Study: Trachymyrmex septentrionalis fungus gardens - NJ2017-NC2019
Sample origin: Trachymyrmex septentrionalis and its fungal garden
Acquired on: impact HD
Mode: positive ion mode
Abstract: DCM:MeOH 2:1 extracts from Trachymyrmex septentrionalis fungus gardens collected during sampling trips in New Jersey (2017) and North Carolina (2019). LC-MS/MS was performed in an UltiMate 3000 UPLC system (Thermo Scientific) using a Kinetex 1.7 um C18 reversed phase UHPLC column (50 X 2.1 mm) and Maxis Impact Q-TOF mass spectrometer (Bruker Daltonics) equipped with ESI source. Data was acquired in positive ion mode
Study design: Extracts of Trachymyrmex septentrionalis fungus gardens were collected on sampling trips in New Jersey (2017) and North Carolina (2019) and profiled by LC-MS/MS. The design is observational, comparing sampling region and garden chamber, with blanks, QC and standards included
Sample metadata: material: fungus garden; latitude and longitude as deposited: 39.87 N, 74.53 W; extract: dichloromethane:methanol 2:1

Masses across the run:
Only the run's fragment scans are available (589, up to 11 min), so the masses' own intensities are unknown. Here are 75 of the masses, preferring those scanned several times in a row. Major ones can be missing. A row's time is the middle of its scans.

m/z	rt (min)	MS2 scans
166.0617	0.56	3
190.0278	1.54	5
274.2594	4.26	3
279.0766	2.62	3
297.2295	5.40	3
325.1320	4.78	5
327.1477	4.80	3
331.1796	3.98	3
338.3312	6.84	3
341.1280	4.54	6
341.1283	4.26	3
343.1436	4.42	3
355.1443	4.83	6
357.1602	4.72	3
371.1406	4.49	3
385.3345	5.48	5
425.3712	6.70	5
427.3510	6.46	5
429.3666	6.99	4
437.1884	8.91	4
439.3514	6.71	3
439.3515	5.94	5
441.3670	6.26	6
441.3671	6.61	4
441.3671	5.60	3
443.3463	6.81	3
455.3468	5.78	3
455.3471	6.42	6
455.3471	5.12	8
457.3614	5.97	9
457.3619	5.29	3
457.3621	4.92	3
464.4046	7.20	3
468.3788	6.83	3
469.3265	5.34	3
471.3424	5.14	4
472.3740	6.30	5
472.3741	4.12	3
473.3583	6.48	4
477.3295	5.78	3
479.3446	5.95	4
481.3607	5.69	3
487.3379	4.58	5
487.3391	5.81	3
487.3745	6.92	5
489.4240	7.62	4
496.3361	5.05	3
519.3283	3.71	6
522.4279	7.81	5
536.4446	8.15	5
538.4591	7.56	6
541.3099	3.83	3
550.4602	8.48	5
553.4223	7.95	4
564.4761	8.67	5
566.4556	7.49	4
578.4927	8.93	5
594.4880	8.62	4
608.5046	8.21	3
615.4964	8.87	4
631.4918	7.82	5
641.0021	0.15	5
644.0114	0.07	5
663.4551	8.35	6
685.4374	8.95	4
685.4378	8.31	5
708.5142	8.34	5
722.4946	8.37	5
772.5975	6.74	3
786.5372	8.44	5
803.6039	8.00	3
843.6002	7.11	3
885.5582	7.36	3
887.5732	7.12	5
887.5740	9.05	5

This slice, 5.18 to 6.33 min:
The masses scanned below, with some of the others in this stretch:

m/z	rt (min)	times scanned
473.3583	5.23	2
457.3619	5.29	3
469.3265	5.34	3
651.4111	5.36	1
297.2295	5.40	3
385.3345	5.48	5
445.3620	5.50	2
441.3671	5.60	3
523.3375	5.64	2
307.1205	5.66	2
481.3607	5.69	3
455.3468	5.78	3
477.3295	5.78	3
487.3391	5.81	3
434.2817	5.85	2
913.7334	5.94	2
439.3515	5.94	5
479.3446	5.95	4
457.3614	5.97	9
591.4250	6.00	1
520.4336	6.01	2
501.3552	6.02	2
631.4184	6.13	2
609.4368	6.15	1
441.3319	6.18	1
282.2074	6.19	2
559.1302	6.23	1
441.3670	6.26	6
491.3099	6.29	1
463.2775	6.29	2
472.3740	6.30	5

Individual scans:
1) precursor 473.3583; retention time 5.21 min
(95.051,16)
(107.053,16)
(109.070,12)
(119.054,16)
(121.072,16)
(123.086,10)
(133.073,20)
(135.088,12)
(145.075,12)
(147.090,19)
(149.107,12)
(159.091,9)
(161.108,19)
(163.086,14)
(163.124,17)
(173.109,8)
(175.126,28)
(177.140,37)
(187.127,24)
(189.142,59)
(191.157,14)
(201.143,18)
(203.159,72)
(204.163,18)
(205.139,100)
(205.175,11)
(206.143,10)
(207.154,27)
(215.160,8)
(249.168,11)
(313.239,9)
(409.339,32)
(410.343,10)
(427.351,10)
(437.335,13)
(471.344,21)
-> Fragments with one fitting formula: 163.086 C9H11N2O+, 161.108 C10H13N2+, 159.091 C10H11N2+. No formula scored well. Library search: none.

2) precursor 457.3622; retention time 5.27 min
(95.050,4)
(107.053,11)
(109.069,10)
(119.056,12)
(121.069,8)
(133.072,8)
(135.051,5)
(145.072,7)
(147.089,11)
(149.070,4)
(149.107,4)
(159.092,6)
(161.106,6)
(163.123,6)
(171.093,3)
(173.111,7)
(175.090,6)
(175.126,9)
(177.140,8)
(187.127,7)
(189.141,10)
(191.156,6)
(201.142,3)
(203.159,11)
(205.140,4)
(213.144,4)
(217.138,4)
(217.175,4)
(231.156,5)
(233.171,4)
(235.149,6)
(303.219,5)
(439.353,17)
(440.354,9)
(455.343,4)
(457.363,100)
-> Fragments with one fitting formula: 163.123 C10H15N2+, 159.092 C10H11N2+, 149.107 C9H13N2+. Possible markers: 159.092 (tryptophan immonium). No formula scored well. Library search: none.

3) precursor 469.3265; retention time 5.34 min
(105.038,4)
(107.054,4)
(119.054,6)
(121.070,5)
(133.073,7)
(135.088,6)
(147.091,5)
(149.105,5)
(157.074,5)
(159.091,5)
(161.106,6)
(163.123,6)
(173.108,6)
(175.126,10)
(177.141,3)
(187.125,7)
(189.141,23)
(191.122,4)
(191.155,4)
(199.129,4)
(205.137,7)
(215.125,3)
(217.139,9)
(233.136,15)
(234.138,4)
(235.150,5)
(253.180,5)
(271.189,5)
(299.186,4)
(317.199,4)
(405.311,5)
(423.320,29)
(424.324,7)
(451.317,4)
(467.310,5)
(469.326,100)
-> Precursor loses CH2O2 to 423.320. Fragments with one fitting formula: 173.108 C11H13N2+, 163.123 C10H15N2+, 159.091 C10H11N2+, 147.091 C9H11N2+. Possible markers: 159.091 (tryptophan immonium). No formula scored well. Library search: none.

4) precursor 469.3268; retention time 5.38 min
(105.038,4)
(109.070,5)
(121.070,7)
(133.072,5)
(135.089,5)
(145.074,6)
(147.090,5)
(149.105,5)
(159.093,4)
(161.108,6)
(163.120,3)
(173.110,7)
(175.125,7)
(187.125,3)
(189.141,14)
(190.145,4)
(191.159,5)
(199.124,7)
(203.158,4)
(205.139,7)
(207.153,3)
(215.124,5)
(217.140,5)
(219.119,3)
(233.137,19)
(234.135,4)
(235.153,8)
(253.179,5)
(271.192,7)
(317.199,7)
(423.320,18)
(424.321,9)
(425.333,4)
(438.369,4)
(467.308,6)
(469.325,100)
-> Precursor loses CH2O2 to 423.320. Fragments with one fitting formula: 161.108 C10H13N2+. No formula scored well. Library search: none.

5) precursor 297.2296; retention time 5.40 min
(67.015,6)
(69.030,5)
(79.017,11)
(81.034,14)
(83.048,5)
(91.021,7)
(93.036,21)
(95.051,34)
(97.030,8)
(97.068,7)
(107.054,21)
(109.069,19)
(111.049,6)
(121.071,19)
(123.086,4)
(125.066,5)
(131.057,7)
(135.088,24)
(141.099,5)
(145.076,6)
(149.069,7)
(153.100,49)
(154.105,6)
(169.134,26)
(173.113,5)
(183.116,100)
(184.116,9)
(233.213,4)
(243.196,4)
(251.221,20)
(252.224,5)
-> Fragments with one fitting formula: 81.034 C5H5O+. No formula scored well. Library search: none.

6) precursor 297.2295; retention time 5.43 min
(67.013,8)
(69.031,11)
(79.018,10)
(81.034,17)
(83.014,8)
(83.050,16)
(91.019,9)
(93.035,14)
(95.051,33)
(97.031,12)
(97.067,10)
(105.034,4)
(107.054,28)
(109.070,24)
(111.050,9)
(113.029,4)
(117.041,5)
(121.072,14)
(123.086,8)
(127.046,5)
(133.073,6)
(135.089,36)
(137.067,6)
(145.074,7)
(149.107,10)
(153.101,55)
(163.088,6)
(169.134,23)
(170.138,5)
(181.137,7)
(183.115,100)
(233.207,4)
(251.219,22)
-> Fragments with one fitting formula: 83.050 C5H7O+, 81.034 C5H5O+, 79.018 C5H3O+. No formula scored well. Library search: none.

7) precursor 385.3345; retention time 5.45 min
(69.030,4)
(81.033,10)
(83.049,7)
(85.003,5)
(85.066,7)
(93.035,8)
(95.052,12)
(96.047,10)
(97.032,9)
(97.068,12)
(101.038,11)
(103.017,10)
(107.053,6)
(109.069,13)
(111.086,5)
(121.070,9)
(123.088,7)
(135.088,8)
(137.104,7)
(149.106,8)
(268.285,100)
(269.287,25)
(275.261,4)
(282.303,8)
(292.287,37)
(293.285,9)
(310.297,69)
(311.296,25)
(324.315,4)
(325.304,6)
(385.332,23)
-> Fragments with one fitting formula: 101.038 C8H5+, 83.049 C5H7O+. No formula scored well. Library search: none.

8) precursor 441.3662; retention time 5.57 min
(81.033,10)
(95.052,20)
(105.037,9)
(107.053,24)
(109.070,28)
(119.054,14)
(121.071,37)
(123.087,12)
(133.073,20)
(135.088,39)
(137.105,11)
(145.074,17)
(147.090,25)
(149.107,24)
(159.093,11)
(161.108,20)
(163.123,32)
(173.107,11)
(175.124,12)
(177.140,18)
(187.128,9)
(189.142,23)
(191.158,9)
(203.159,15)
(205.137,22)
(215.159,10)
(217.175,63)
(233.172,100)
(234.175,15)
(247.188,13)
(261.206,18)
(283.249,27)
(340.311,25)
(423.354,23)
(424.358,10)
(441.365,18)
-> Fragments with one fitting formula: 173.107 C11H13N2+, 163.123 C10H15N2+, 161.108 C10H13N2+. No formula scored well. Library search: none.

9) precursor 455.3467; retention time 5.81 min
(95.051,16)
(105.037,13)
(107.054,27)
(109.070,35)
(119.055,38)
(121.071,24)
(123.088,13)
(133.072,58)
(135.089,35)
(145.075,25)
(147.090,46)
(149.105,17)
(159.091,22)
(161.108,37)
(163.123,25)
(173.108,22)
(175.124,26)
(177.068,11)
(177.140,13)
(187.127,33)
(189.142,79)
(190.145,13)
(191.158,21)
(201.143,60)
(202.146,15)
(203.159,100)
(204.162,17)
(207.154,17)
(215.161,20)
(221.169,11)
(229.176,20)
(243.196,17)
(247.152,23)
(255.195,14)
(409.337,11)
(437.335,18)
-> Precursor loses H2O to 437.335. Fragments with one fitting formula: 163.123 C10H15N2+, 161.108 C10H13N2+, 159.091 C10H11N2+. Possible markers: 159.091 (tryptophan immonium). No formula scored well. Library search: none.

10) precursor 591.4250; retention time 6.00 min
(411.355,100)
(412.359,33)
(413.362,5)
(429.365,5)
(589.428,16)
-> Best ion formula, uncertain: C35H59O7+. A better scan would help confirm this. Some main peaks are unassigned, so the spectrum may be mixed.

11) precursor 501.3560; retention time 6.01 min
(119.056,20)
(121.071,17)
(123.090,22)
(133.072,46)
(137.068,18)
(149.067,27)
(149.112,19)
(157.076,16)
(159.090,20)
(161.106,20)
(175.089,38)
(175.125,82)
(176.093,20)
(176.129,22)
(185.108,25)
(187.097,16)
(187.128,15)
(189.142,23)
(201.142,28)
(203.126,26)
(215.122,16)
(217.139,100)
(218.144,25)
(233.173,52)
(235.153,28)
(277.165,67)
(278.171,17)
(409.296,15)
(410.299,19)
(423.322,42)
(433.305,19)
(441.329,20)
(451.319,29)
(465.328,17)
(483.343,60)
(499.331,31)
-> Fragments with one fitting formula: 157.076 C10H9N2+. No formula scored well. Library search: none.

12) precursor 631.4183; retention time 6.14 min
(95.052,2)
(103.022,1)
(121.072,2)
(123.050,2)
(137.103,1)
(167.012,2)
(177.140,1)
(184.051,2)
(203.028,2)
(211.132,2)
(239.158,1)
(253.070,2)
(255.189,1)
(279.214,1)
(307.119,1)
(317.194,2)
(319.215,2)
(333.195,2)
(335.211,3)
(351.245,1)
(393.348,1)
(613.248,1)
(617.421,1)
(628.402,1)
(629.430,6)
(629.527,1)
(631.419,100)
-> Best ion formula, uncertain: C35H60NaO8+. A better scan would help confirm this.

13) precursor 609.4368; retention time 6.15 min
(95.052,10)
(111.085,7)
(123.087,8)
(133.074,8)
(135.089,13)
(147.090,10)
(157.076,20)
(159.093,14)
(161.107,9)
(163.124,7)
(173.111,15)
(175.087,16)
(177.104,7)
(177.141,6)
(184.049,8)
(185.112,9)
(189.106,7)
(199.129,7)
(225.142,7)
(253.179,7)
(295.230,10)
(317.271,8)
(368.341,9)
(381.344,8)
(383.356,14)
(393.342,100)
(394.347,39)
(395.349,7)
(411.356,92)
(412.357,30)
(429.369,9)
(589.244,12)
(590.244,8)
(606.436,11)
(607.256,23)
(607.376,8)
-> Best ion formula, uncertain: C35H61O8+. This ion alone may not settle the call. Some main peaks are unassigned, so the spectrum may be mixed.

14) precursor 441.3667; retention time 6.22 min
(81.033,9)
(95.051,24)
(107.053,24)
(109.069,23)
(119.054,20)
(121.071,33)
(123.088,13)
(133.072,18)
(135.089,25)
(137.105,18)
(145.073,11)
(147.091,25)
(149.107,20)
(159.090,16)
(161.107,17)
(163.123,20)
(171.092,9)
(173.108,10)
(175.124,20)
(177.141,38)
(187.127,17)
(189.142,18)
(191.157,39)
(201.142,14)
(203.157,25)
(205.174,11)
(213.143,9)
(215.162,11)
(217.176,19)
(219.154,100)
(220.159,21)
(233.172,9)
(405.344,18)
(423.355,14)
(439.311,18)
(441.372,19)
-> Precursor loses H2O to 423.355, 2 H2O to 405.344. Fragments with one fitting formula: 171.092 C11H11N2+, 163.123 C10H15N2+, 161.107 C10H13N2+, 149.107 C9H13N2+, 81.033 C5H5O+. No formula scored well. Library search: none.

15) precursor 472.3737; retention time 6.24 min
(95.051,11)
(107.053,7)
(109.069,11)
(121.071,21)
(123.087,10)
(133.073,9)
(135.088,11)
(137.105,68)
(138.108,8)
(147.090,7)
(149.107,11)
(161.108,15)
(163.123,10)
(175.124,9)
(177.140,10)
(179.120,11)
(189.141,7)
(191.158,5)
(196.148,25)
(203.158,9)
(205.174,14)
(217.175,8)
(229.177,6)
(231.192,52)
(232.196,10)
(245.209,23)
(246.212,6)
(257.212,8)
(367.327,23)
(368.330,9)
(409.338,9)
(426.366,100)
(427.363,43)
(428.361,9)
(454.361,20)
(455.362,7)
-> Precursor loses H2O to 454.361. Fragments with one fitting formula: 163.123 C10H15N2+, 161.108 C10H13N2+. No formula scored well. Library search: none.

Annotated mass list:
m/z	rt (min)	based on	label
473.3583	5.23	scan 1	no label
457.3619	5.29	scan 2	no label
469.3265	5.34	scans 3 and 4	no label
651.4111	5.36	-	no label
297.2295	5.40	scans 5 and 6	no label
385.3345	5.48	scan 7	no label
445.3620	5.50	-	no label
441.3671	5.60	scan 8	no label
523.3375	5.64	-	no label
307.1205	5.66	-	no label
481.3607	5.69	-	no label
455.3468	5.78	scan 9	no label
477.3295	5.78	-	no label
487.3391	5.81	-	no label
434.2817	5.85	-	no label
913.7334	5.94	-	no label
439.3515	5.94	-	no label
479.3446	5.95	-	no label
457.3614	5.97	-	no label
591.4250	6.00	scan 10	tentatively C35H59O7+ (the spectrum may be mixed)
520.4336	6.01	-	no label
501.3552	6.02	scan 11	no label
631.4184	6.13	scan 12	tentatively C35H60NaO8+
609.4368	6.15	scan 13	tentatively C35H61O8+ (the spectrum may be mixed)
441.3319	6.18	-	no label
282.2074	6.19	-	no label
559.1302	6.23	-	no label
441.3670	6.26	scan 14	no label
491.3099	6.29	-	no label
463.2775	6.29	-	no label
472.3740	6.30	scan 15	no label